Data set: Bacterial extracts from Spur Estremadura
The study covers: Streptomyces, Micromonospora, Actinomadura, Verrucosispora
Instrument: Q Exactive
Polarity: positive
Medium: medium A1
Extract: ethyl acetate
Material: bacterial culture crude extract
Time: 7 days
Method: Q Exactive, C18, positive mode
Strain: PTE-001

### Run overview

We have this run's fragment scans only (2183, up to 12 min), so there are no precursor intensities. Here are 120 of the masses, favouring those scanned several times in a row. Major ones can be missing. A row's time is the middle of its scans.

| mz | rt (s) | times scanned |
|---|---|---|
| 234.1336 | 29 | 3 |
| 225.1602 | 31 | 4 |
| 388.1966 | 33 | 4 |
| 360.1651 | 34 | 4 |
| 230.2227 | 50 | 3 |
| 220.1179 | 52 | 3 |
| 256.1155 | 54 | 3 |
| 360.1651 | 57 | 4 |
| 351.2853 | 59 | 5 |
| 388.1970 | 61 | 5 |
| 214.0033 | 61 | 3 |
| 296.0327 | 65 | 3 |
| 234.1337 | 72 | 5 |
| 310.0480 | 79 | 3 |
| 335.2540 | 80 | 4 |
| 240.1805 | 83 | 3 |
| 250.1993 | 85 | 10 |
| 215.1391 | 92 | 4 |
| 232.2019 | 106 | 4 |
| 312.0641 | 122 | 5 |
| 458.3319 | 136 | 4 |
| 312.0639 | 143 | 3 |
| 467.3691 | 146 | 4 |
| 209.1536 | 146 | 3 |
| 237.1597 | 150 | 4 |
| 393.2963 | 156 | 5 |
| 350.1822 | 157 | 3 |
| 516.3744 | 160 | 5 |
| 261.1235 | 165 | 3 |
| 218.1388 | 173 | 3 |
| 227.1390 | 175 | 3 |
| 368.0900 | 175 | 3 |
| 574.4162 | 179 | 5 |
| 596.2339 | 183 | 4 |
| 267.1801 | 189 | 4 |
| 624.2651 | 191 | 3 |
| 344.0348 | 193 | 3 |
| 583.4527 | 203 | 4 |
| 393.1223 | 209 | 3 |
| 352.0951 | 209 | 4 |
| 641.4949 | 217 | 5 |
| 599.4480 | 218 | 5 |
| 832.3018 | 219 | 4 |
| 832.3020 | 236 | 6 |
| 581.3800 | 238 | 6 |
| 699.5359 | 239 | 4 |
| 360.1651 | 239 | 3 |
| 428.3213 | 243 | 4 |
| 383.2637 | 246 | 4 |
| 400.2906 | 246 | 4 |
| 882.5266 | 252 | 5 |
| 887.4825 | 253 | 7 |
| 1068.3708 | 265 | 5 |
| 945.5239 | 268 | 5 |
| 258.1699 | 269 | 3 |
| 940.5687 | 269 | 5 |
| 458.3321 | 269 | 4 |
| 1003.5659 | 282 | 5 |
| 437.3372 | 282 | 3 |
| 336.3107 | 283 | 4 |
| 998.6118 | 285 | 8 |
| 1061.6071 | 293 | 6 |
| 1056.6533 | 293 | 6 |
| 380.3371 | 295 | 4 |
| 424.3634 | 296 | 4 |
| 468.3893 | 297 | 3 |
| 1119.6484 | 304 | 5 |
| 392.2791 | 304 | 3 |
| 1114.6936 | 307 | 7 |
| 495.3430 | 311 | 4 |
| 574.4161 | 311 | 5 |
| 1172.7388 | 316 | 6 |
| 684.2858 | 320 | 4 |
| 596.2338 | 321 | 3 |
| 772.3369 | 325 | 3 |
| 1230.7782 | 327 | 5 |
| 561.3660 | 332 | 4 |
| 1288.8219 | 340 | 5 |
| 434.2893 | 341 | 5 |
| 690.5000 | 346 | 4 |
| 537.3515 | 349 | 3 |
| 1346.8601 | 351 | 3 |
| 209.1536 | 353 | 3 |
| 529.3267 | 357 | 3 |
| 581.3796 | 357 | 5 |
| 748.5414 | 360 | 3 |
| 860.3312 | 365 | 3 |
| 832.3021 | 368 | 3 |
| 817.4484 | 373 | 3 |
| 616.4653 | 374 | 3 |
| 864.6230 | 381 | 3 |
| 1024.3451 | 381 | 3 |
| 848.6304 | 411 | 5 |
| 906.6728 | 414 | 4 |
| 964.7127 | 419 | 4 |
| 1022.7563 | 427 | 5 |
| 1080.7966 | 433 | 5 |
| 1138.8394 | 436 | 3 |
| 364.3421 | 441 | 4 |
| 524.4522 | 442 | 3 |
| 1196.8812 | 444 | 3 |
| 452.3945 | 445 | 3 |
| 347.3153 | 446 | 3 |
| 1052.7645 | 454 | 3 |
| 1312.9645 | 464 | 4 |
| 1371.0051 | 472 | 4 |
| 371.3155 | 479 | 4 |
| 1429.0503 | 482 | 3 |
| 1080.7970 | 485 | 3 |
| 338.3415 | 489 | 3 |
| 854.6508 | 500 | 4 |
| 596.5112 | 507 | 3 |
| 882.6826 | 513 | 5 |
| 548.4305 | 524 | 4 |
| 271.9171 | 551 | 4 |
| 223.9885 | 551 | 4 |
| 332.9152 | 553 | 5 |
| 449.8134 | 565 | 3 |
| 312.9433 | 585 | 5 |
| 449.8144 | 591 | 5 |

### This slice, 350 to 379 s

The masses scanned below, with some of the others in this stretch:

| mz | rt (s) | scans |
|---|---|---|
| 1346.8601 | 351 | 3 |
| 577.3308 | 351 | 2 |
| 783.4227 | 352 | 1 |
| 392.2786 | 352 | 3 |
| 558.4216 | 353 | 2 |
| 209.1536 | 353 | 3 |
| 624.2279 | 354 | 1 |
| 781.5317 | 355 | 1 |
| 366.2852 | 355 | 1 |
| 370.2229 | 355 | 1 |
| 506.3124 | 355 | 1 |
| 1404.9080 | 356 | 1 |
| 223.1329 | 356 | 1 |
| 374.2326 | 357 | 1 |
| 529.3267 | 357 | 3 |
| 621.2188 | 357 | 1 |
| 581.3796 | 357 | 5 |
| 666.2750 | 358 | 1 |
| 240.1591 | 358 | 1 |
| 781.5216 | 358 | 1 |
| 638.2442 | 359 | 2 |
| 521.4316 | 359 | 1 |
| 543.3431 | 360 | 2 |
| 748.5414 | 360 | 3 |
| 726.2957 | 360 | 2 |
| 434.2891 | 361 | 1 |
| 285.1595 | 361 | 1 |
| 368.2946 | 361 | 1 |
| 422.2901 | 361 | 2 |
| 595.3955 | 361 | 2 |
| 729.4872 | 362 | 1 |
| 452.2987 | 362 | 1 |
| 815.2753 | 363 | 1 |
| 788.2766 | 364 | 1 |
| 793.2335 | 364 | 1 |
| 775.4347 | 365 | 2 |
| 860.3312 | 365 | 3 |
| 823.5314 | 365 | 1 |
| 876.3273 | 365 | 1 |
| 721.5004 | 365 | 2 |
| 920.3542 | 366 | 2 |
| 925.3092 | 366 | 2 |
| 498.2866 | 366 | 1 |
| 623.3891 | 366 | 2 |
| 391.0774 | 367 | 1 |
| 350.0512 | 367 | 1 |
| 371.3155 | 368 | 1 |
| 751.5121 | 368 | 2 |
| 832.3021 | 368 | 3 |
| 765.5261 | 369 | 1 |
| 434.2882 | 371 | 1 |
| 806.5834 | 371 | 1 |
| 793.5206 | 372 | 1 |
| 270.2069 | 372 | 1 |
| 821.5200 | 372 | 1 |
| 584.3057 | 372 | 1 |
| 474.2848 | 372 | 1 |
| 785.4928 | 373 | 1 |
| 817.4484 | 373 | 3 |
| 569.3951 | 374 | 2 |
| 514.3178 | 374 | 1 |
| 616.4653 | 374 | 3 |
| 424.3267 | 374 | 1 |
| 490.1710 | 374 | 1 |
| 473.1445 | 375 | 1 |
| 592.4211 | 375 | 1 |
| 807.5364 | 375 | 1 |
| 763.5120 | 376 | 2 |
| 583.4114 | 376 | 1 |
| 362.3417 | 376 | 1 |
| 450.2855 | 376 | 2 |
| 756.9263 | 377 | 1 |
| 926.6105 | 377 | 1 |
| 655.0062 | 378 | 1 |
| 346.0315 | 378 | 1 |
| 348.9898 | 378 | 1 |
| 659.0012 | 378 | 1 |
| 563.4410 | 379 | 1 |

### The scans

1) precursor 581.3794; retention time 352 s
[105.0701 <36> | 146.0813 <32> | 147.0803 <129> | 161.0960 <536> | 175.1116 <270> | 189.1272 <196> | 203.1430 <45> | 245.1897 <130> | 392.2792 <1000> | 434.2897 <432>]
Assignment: Formula candidates: C31H53N2O8+, score 0.72. Assuming C31H53N2O8+: assigned product ions: 434.2897 C25H40NO5+, 392.2792 C23H38NO4+, 245.1897 C17H25O+, 203.1430 C14H19O+, 189.1272 C13H17O+, 175.1116 C12H15O+, 161.0960 C11H13O+, 147.0803 C10H11O+. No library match.

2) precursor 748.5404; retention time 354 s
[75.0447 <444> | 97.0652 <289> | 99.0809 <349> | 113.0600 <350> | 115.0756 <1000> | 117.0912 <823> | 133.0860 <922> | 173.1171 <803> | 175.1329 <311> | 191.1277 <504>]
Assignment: Likely formula C36H74O14 ([M+NH4]+, ion C36H78NO14+). Estimated probability 0.80.
Peak formulas, by exact mass: m/z 75.0447 C3H7O2+; m/z 97.0652 C6H9O+; m/z 99.0809 C6H11O+; m/z 113.0600 C6H9O2+; m/z 115.0756 C6H11O2+; m/z 117.0912 C6H13O2+; m/z 133.0860 C6H13O3+; m/z 173.1171 C9H17O3+; m/z 175.1329 C9H19O3+; m/z 191.1277 C9H19O4+

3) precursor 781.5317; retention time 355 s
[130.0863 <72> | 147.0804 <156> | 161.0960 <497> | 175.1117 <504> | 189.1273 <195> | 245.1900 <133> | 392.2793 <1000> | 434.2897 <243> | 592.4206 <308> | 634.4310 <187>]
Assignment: Low-mass fragments fit 130.0863 C6H12NO2+. No formula scored well. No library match.

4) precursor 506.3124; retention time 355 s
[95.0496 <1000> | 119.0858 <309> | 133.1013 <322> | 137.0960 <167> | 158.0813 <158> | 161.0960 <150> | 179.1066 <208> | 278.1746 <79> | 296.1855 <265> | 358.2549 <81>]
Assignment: Low-mass fragments fit 158.0813 C7H12NO3+, 137.0960 C9H13O+, 133.1013 C10H13+, 119.0858 C9H11+, 95.0496 C6H7O+. Formula candidates: C28H44NO7+, score 0.14. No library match.

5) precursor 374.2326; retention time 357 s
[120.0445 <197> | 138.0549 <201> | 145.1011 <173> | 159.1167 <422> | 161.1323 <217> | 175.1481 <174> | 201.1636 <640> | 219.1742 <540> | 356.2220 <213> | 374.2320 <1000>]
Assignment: Composition C22H32NO4+; not identified further. Estimated probability 0.92. Likely class: Prenol lipids.
Peak formulas, by exact mass: m/z 120.0445 C7H6NO+; m/z 138.0549 C7H8NO2+; m/z 145.1011 C11H13+; m/z 159.1167 C12H15+; m/z 161.1323 C12H17+; m/z 175.1481 C13H19+; m/z 201.1636 C15H21+; m/z 219.1742 C15H23O+; m/z 356.2220 C22H30NO3+; m/z 374.2320 precursor

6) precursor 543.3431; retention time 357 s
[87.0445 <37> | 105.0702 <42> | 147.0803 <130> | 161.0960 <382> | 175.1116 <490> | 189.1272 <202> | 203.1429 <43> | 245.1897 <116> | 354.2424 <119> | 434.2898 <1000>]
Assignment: Formula candidates: C31H47N2O6+, score 0.48. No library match.

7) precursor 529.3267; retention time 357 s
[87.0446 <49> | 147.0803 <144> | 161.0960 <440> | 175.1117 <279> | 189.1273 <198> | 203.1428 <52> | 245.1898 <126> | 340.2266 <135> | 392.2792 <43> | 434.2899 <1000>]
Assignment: Formula candidates: C30H45N2O6+, score 0.63. Assuming C30H45N2O6+: assigned product ions: 434.2899 C25H40NO5+, 392.2792 C23H38NO4+, 340.2266 C22H30NO2+, 245.1898 C17H25O+, 203.1428 C14H19O+, 189.1273 C13H17O+, 175.1117 C12H15O+, 161.0960 C11H13O+, 147.0803 C10H11O+, 87.0446 C4H7O2+. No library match.

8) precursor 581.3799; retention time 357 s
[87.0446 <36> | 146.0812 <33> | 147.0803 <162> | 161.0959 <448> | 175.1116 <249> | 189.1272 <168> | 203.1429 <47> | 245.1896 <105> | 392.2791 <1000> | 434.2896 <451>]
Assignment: Formula candidates: C31H53N2O8+, score 0.53. Assuming C31H53N2O8+: assigned ions: 434.2896 C25H40NO5+, 392.2791 C23H38NO4+, 245.1896 C17H25O+, 203.1429 C14H19O+, 189.1272 C13H17O+, 175.1116 C12H15O+, 161.0959 C11H13O+, 147.0803 C10H11O+. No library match.

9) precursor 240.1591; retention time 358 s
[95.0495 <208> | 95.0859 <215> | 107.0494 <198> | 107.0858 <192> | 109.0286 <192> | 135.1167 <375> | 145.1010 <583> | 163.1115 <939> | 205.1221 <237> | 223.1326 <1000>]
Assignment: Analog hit: a known compound | CCCCCCC(O)CC=CC(=O)O | [M+CH3CN+H]+ | delta -2.0157 | -H2. Ion C13H22NO3+, neutral C11H18O3. Suggests two fewer hydrogens (one more ring or double bond). The formula is firmer than the structure.
Peak formulas, by exact mass: m/z 95.0495 C6H7O+; m/z 95.0859 C7H11+; m/z 107.0494 C7H7O+; m/z 107.0858 C8H11+; m/z 109.0286 C6H5O2+; m/z 135.1167 C10H15+; m/z 145.1010 C11H13+; m/z 163.1115 C11H15O+; m/z 205.1221 C13H17O2+; m/z 223.1326 C13H19O3+

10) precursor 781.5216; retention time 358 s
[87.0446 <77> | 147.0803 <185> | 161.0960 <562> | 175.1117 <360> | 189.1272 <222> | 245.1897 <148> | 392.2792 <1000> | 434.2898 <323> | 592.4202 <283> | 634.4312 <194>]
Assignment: No formula scored well. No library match.

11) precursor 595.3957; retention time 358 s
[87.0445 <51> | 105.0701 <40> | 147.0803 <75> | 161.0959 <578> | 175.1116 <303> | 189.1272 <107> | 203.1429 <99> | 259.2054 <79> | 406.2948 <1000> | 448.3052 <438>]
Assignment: Low-mass fragments fit 87.0445 C4H7O2+. Formula candidates: C32H55N2O8+, score 0.31. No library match.

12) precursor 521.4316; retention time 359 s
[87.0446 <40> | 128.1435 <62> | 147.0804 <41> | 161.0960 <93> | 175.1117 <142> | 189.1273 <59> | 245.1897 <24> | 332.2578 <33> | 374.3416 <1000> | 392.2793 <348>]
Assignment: Tentative composition C31H57N2O4+. Estimated probability 0.53.
Peak formulas, by exact mass: m/z 128.1435 C8H18N+; m/z 147.0804 C10H11O+; m/z 161.0960 C11H13O+; m/z 175.1117 C12H15O+; m/z 189.1273 C13H17O+; m/z 374.3416 C25H44NO+; m/z 392.2793 C23H38NO4+

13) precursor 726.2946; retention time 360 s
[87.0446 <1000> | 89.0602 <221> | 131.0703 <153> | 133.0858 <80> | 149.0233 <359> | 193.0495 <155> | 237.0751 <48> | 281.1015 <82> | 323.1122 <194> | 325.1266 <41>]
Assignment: Tentative composition C34H48NO16+. Estimated probability 0.53.
Peak formulas, by exact mass: m/z 87.0446 C4H7O2+; m/z 89.0602 C4H9O2+; m/z 131.0703 C6H11O3+; m/z 133.0858 C6H13O3+; m/z 149.0233 C8H5O3+; m/z 193.0495 C10H9O4+; m/z 237.0751 C12H13O5+; m/z 281.1015 C14H17O6+; m/z 323.1122 C16H19O7+

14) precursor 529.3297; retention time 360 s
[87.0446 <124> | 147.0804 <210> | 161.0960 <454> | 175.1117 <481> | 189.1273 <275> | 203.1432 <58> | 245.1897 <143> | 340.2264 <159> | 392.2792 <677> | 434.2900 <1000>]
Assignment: Formula candidates: C27H49N2O6S+, score 0.40. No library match.

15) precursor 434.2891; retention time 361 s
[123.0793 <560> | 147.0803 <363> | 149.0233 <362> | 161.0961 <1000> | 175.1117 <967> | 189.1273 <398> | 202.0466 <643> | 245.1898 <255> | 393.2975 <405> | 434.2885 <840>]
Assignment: No formula scored well. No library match.

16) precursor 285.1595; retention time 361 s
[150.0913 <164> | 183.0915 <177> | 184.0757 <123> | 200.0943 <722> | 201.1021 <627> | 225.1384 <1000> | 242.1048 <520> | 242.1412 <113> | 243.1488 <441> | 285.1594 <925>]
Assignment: Likely formula C17H20N2O2 ([M+H]+, ion C17H21N2O2+). Estimated probability 0.98.
Peak formulas, by exact mass: m/z 150.0913 C9H12NO+; m/z 183.0915 C12H11N2+; m/z 184.0757 C12H10NO+; m/z 200.0943 C12H12N2O+•; m/z 201.1021 C12H13N2O+; m/z 225.1384 C15H17N2+; m/z 242.1048 C14H14N2O2+•; m/z 242.1412 C15H18N2O+•; m/z 243.1488 C15H19N2O+; m/z 285.1594 precursor

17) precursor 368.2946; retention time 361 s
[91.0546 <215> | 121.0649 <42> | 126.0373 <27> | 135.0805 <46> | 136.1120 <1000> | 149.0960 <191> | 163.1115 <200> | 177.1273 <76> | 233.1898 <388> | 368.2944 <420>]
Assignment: Likely formula C25H37NO ([M+H]+, ion C25H38NO+). Estimated probability 0.76.
Peak formulas, by exact mass: m/z 91.0546 C7H7+; m/z 121.0649 C8H9O+; m/z 135.0805 C9H11O+; m/z 136.1120 C9H14N+; m/z 149.0960 C10H13O+; m/z 163.1115 C11H15O+; m/z 177.1273 C12H17O+; m/z 233.1898 C16H25O+; m/z 368.2944 precursor

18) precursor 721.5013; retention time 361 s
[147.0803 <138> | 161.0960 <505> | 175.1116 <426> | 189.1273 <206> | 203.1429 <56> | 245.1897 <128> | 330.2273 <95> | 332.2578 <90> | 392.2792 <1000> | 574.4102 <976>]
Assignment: No formula scored well. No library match.

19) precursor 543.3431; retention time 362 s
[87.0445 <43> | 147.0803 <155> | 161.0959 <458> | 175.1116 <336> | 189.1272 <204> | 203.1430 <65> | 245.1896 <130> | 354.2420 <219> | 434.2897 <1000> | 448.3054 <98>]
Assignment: Formula candidates: C31H47N2O6+, score 0.58. Assuming C31H47N2O6+: peaks explained: 448.3054 C26H42NO5+, 434.2897 C25H40NO5+, 354.2420 C23H32NO2+, 245.1896 C17H25O+, 203.1430 C14H19O+, 189.1272 C13H17O+, 175.1116 C12H15O+, 161.0959 C11H13O+, 147.0803 C10H11O+, 87.0445 C4H7O2+. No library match.

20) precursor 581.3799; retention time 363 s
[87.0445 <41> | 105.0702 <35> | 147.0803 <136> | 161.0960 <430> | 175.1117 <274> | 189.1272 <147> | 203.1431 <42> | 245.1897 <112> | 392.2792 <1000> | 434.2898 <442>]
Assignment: Formula candidates: C31H53N2O8+, score 0.53. Assuming C31H53N2O8+: fragments: 434.2898 C25H40NO5+, 392.2792 C23H38NO4+, 245.1897 C17H25O+, 203.1431 C14H19O+, 189.1272 C13H17O+, 175.1117 C12H15O+, 161.0960 C11H13O+, 147.0803 C10H11O+, 87.0445 C4H7O2+. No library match.

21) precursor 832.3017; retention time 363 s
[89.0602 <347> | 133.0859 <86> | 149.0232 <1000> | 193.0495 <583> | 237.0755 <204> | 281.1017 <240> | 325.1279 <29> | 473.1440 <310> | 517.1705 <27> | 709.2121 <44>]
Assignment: Likely formula C40H46O18 ([M+NH4]+, ion C40H50NO18+). Estimated probability 0.83.
Peak formulas, by exact mass: m/z 89.0602 C4H9O2+; m/z 133.0859 C6H13O3+; m/z 149.0232 C8H5O3+; m/z 193.0495 C10H9O4+; m/z 237.0755 C12H13O5+; m/z 281.1017 C14H17O6+; m/z 473.1440 C24H25O10+
Structure candidates for C40H46O18 [M+NH4]+, most likely first: O=C(OCCOCCO)c1ccc(C(=O)OCCOCCOC(=O)c2ccc(C(=O)OCCOCCOC(=O)c3ccc(C(=O)OCCOCCO)cc3)cc2)cc1 10%; O=C(OCCOCCO)c1ccccc1C(=O)OCCOCCOC(=O)c1ccccc1C(=O)OCCOCCOC(=O)c1ccccc1C(=O)OCCOCCO (in silico) 6%; O=C(OCCOCCOCCO)c1ccccc1C(=O)OCCOC(=O)c1ccccc1C(=O)OCCOC(=O)c1ccccc1C(=O)OCCOCCOCCO (in silico) 3%; something else 81%

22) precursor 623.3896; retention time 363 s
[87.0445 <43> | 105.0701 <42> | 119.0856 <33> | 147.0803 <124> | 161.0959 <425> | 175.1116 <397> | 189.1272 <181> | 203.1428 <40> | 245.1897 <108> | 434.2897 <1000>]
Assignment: Formula candidates: C33H55N2O9+, score 0.60. Assuming C33H55N2O9+: assigned ions: 434.2897 C25H40NO5+, 245.1897 C17H25O+, 203.1428 C14H19O+, 189.1272 C13H17O+, 175.1116 C12H15O+, 161.0959 C11H13O+, 147.0803 C10H11O+, 105.0701 C8H9+, 87.0445 C4H7O2+. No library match.

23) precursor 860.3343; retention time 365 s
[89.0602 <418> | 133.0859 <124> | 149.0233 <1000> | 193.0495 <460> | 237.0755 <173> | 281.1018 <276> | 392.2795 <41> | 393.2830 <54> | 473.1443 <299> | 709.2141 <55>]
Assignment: Tentative composition C42H54NO18+. Estimated probability 0.53.
Peak formulas, by exact mass: m/z 89.0602 C4H9O2+; m/z 133.0859 C6H13O3+; m/z 149.0233 C8H5O3+; m/z 193.0495 C10H9O4+; m/z 237.0755 C12H13O5+; m/z 281.1018 C14H17O6+; m/z 392.2795 C23H38NO4+; m/z 473.1443 C24H25O10+

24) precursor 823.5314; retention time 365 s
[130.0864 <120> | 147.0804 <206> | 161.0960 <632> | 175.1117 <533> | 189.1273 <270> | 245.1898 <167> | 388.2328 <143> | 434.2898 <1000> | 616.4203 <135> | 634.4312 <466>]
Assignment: Tentative composition C44H75N2O12+. Estimated probability 0.82.
Peak formulas, by exact mass: m/z 130.0864 C6H12NO2+; m/z 147.0804 C10H11O+; m/z 161.0960 C11H13O+; m/z 175.1117 C12H15O+; m/z 189.1273 C13H17O+; m/z 245.1898 C17H25O+; m/z 388.2328 C19H34NO7+; m/z 434.2898 C25H40NO5+; m/z 616.4203 C36H58NO7+; m/z 634.4312 C36H60NO8+
Structure candidates for C44H71NO12 [M+NH4]+, most likely first: Tsukubamycin B, CCCC1C=C(C)CC(C)CC(OC)C2OC(O)(C(=O)C(=O)N3CCCCC3C(=O)OC(C(C)=CC3CCC(O)C(OC)C3)C(C)C(O)CC1=O)C(C)CC2OC 38%; C=CCC1C=C(C)CC(C)CC(OC)C2OC(O)(C(=O)C(=O)NCCCCCC(=O)OC(C(C)=CC3CCC(O)C(OC)C3)C(C)C(O)CC1=O)C(C)CC2OC 13%; 9-hydroxy-tacrolimus, C=CCC1C=C(C)CC(C)CC(OC)C2OC(O)(C(C)CC2OC)C(O)C(=O)N2CCCCC2C(=O)OC(C(C)=CC2CCC(O)C(OC)C2)C(C)C(O)CC1=O 7%; CCC1CC(C)=CC(CC)C(=O)CC(O)C(C)C(C(C)=CC2CCC(O)C(OC)C2)OC(=O)C2CCCCN2C(=O)C(=O)C2(O)OC(C(OC)C1)C(OC)CC2C 6%; something else 36%

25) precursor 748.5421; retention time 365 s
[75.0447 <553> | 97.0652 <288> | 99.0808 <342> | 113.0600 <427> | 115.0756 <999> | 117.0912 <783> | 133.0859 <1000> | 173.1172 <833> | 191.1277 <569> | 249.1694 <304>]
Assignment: Likely formula C36H74O14 ([M+NH4]+, ion C36H78NO14+). Estimated probability 0.80.
Peak formulas, by exact mass: m/z 75.0447 C3H7O2+; m/z 97.0652 C6H9O+; m/z 99.0808 C6H11O+; m/z 113.0600 C6H9O2+; m/z 115.0756 C6H11O2+; m/z 117.0912 C6H13O2+; m/z 133.0859 C6H13O3+; m/z 173.1172 C9H17O3+; m/z 191.1277 C9H19O4+; m/z 249.1694 C12H25O5+

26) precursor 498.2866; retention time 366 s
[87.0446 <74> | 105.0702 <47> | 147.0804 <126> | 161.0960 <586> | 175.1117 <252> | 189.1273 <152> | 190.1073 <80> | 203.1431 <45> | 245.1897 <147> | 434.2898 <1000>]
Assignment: Low-mass fragments fit 87.0446 C4H7O2+. Formula candidates: C26H44NO6S+, score 0.33. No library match.

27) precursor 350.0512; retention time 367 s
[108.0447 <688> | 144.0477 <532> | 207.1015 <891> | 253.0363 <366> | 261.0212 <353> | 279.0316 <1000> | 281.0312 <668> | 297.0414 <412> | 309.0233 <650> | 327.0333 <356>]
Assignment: Low-mass fragments fit 108.0447 C6H6NO+. No formula scored well. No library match.

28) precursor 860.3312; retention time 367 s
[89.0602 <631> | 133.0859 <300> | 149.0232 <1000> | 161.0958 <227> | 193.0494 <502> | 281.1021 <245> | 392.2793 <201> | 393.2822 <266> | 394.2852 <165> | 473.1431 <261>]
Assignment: Tentative composition C42H54NO18+. Estimated probability 0.53.
Peak formulas, by exact mass: m/z 89.0602 C4H9O2+; m/z 133.0859 C6H13O3+; m/z 149.0232 C8H5O3+; m/z 161.0958 C11H13O+; m/z 193.0494 C10H9O4+; m/z 281.1021 C14H17O6+; m/z 392.2793 C23H38NO4+; m/z 473.1431 C24H25O10+

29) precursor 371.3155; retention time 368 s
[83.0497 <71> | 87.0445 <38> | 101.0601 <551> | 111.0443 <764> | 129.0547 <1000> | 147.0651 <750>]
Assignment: Likely formula C22H42O4 ([M+H]+, ion C22H43O4+). Estimated probability 0.98. Likely class: Fatty Acyls.
Peak formulas, by exact mass: m/z 83.0497 C5H7O+; m/z 101.0601 C5H9O2+; m/z 111.0443 C6H7O2+; m/z 129.0547 C6H9O3+; m/z 147.0651 C6H11O4+

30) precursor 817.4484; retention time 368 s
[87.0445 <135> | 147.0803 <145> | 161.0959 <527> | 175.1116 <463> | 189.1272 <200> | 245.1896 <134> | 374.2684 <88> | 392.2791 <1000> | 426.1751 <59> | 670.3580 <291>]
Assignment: Low-mass fragments fit 87.0445 C4H7O2+. No formula scored well. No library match.

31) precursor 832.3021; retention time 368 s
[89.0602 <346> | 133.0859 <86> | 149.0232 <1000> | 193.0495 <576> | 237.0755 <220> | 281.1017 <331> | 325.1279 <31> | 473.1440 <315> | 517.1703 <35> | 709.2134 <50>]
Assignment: Likely formula C40H46O18 ([M+NH4]+, ion C40H50NO18+). Estimated probability 0.83.
Peak formulas, by exact mass: m/z 89.0602 C4H9O2+; m/z 133.0859 C6H13O3+; m/z 149.0232 C8H5O3+; m/z 193.0495 C10H9O4+; m/z 237.0755 C12H13O5+; m/z 281.1017 C14H17O6+; m/z 473.1440 C24H25O10+
Structure candidates for C40H46O18 [M+NH4]+, most likely first: O=C(OCCOCCO)c1ccc(C(=O)OCCOCCOC(=O)c2ccc(C(=O)OCCOCCOC(=O)c3ccc(C(=O)OCCOCCO)cc3)cc2)cc1 10%; O=C(OCCOCCO)c1ccccc1C(=O)OCCOCCOC(=O)c1ccccc1C(=O)OCCOCCOC(=O)c1ccccc1C(=O)OCCOCCO (in silico) 6%; O=C(OCCOCCOCCO)c1ccccc1C(=O)OCCOC(=O)c1ccccc1C(=O)OCCOC(=O)c1ccccc1C(=O)OCCOCCOCCO (in silico) 3%; something else 81%

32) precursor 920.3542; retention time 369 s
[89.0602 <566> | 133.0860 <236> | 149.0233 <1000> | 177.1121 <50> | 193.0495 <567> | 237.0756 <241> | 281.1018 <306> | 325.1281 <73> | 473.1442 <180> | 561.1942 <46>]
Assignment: Likely formula C44H54O20 ([M+NH4]+, ion C44H58NO20+). Estimated probability 0.74. Likely class: Benzene and substituted derivatives.
Peak formulas, by exact mass: m/z 89.0602 C4H9O2+; m/z 133.0860 C6H13O3+; m/z 149.0233 C8H5O3+; m/z 177.1121 C8H17O4+; m/z 193.0495 C10H9O4+; m/z 237.0756 C12H13O5+; m/z 281.1018 C14H17O6+; m/z 325.1281 C16H21O7+; m/z 473.1442 C24H25O10+

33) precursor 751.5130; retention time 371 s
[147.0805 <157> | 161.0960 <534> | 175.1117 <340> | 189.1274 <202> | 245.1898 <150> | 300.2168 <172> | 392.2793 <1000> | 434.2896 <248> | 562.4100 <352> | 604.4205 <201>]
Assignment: No formula scored well. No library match.

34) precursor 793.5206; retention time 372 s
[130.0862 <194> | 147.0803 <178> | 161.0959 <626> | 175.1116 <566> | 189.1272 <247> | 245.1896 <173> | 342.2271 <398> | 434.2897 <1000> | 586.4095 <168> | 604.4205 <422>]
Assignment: Tentative composition C43H73N2O11+. Estimated probability 0.60.
Peak formulas, by exact mass: m/z 130.0862 C6H12NO2+; m/z 147.0803 C10H11O+; m/z 161.0959 C11H13O+; m/z 175.1116 C12H15O+; m/z 189.1272 C13H17O+; m/z 245.1896 C17H25O+; m/z 342.2271 C18H32NO5+; m/z 434.2897 C25H40NO5+; m/z 586.4095 C35H56NO6+; m/z 604.4205 C35H58NO7+
Structure candidates for C43H69NO11 [M+NH4]+, most likely first: C=CCC1C=C(C)CC(C)CC(OC)C2OC(O)(C(=O)N3CCCCC3C(=O)OC(C(C)=CC3CCC(O)C(OC)C3)C(C)C(O)CC1=O)C(C)CC2OC 31%; 9-Deoxo-31-O-demethylFK506, C=CCC1C=C(C)CC(C)CC(OC)C2OC(O)(CC(=O)N3CCCCC3C(=O)OC(C(C)=CC3CCC(O)C(O)C3)C(C)C(O)CC1=O)C(C)CC2OC 4%; CCC1C=C(C)CC(C)CC(OC)C2OC(O)(C(=O)C(=O)N3CCCCC3C(=O)OC(C(C)=CC3CCC(O)C(OC)C3)C(C)CCC1=O)C(C)CC2OC 4%; something else 61%

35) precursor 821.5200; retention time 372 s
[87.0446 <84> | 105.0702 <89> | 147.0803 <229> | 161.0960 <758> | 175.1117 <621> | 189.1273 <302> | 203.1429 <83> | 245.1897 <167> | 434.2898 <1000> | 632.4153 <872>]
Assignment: Low-mass fragments fit 105.0702 C8H9+. No formula scored well. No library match.

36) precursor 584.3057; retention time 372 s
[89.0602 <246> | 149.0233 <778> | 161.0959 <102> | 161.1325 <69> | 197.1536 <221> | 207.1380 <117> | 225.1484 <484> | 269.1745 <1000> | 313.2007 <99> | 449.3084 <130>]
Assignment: Formula candidates: C29H46NO11+, score 0.72. Assuming C29H46NO11+: peaks explained: 313.2007 C17H29O5+, 269.1745 C15H25O4+, 225.1484 C13H21O3+, 207.1380 C13H19O2+, 197.1536 C12H21O2+, 161.1325 C12H17+, 161.0959 C11H13O+, 149.0233 C8H5O3+, 89.0602 C4H9O2+. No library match.

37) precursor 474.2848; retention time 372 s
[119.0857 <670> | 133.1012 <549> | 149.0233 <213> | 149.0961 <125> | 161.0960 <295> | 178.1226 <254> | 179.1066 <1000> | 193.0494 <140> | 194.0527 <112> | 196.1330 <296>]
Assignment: Tentative composition C27H40NO6+. Estimated probability 0.86.
Peak formulas, by exact mass: m/z 119.0857 C9H11+; m/z 133.1012 C10H13+; m/z 149.0233 C8H5O3+; m/z 149.0961 C10H13O+; m/z 161.0960 C11H13O+; m/z 178.1226 C11H16NO+; m/z 179.1066 C11H15O2+; m/z 193.0494 C10H9O4+; m/z 196.1330 C11H18NO2+

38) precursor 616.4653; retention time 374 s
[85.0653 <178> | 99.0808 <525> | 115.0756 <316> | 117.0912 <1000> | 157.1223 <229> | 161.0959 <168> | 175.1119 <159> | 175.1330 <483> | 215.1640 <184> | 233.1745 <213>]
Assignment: [M+NH4]+ of C30H62O11; a weak lead is PPG (10), CC(O)COC(C)COC(C)COC(C)COC(C)COC(C)COC(C)COC(C)COC(C)COC(C)CO or something close to it. Estimated probability 0.51.
Peak formulas, by exact mass: m/z 85.0653 C5H9O+; m/z 99.0808 C6H11O+; m/z 115.0756 C6H11O2+; m/z 117.0912 C6H13O2+; m/z 157.1223 C9H17O2+; m/z 161.0959 C11H13O+; m/z 175.1119 C12H15O+; m/z 175.1330 C9H19O3+; m/z 215.1640 C12H23O3+; m/z 233.1745 C12H25O4+

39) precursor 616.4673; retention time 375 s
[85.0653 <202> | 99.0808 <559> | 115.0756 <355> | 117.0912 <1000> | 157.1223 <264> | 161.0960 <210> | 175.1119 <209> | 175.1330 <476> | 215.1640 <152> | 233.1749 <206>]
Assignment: Low-mass fragments fit 157.1223 C9H17O2+, 117.0912 C6H13O2+, 115.0756 C6H11O2+, 99.0808 C6H11O+, 85.0653 C5H9O+. Formula candidates: C36H62N3O5+, score 0.18. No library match.

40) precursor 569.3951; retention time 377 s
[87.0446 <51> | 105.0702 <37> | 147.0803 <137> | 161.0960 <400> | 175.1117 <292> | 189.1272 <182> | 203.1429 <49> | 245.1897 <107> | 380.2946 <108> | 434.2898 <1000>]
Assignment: Formula candidates: C34H53N2O5+, score 0.69. Assuming C34H53N2O5+: assigned product ions: 434.2898 C25H40NO5+, 380.2946 C26H38NO+, 245.1897 C17H25O+, 203.1429 C14H19O+, 189.1272 C13H17O+, 175.1117 C12H15O+, 161.0960 C11H13O+, 147.0803 C10H11O+, 87.0446 C4H7O2+. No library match.

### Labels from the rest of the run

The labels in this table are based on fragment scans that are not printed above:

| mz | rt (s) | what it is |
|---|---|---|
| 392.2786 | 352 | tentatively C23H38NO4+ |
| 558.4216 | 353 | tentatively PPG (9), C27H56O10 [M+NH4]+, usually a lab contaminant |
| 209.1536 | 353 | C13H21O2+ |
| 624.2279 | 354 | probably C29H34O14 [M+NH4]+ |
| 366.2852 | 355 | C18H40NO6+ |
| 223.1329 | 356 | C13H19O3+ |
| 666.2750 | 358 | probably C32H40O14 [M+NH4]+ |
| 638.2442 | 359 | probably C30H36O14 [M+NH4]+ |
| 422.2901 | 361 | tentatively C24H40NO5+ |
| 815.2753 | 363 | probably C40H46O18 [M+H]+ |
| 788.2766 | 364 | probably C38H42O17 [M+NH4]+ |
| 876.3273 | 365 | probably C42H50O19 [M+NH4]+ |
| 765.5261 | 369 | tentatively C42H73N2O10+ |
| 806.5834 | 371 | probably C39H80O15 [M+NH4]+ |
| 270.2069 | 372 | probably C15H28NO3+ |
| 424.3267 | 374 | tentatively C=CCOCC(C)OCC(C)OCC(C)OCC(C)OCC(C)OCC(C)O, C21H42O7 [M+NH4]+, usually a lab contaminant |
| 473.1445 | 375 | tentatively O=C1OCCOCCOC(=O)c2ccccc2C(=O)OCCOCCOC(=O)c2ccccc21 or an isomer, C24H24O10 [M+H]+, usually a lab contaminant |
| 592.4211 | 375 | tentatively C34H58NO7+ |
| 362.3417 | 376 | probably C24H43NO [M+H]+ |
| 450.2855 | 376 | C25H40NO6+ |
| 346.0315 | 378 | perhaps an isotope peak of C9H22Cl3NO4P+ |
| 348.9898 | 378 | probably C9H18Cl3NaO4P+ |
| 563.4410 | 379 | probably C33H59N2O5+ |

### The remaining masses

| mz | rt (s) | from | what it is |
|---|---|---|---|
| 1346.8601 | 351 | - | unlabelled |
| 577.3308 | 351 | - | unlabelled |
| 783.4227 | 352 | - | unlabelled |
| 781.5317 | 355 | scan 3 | unlabelled |
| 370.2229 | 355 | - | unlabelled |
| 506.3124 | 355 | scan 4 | unlabelled |
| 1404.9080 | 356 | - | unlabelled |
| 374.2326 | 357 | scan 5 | C22H32NO4+ |
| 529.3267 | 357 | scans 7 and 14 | unlabelled |
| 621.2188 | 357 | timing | probably [M+H]+ of the molecule that gives 638.2442 (C30H36O14) |
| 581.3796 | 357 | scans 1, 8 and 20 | unlabelled |
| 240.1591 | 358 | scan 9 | probably C11H18O3 [M+CH3CN+H]+ |
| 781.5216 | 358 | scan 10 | unlabelled |
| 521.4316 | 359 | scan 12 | tentatively C31H57N2O4+ |
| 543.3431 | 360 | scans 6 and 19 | unlabelled |
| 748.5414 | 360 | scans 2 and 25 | probably C36H74O14 [M+NH4]+ |
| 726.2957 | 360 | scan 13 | tentatively C34H48NO16+ |
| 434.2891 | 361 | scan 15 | unlabelled |
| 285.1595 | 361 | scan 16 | probably C17H20N2O2 [M+H]+ |
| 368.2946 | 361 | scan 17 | probably C25H37NO [M+H]+ |
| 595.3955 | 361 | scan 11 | unlabelled |
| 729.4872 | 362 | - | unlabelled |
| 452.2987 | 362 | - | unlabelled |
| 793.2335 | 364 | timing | probably [M+Na]+ of the molecule that gives 788.2766 (C38H42O17) |
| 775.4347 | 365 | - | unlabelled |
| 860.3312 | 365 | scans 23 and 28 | tentatively C42H54NO18+ |
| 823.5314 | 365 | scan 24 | tentatively C44H75N2O12+ |
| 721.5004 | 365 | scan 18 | unlabelled |
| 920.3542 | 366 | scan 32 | probably C44H54O20 [M+NH4]+ |
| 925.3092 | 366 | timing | probably [M+Na]+ of the molecule that gives 920.3542 (C44H54O20) |
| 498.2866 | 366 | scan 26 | unlabelled |
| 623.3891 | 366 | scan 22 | unlabelled |
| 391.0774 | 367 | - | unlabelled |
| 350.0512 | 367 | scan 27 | unlabelled |
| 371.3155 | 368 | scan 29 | probably C22H42O4 [M+H]+ |
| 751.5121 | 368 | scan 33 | unlabelled |
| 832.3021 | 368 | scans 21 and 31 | probably C40H46O18 [M+NH4]+ |
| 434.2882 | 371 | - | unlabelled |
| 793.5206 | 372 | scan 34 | tentatively C43H73N2O11+ |
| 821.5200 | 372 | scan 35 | unlabelled |
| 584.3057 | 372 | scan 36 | unlabelled |
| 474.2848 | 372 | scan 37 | tentatively C27H40NO6+ |
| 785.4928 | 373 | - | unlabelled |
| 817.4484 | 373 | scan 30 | unlabelled |
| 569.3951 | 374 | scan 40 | unlabelled |
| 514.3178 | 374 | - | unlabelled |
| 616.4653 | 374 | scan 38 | tentatively PPG (10) or an isomer, C30H62O11 [M+NH4]+, usually a lab contaminant |
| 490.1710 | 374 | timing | probably [M+NH4]+ of the molecule that gives 473.1445 (C24H24O10), usually a lab contaminant |
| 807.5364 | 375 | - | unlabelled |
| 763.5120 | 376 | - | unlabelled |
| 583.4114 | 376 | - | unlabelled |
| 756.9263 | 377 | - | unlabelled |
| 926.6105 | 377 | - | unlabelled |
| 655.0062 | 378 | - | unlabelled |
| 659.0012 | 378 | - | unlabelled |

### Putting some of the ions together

- At 359 s, 2 masses probably come from one molecule, C30H36O14: 638.2442 [M+NH4]+ and 621.2188 [M+H]+.
- At 364 s, 2 masses probably come from one molecule, C38H42O17: 788.2766 [M+NH4]+ and 793.2335 [M+Na]+.
- At 366 s, 2 masses probably come from one molecule, C44H54O20: 920.3542 [M+NH4]+ and 925.3092 [M+Na]+.
- At 375 s, 2 masses probably come from one molecule, tentatively O=C1OCCOCCOC(=O)c2ccccc2C(=O)OCCOCCOC(=O)c2ccccc21 or an isomer (C24H24O10), usually a lab contaminant: 473.1445 [M+H]+ and 490.1710 [M+NH4]+.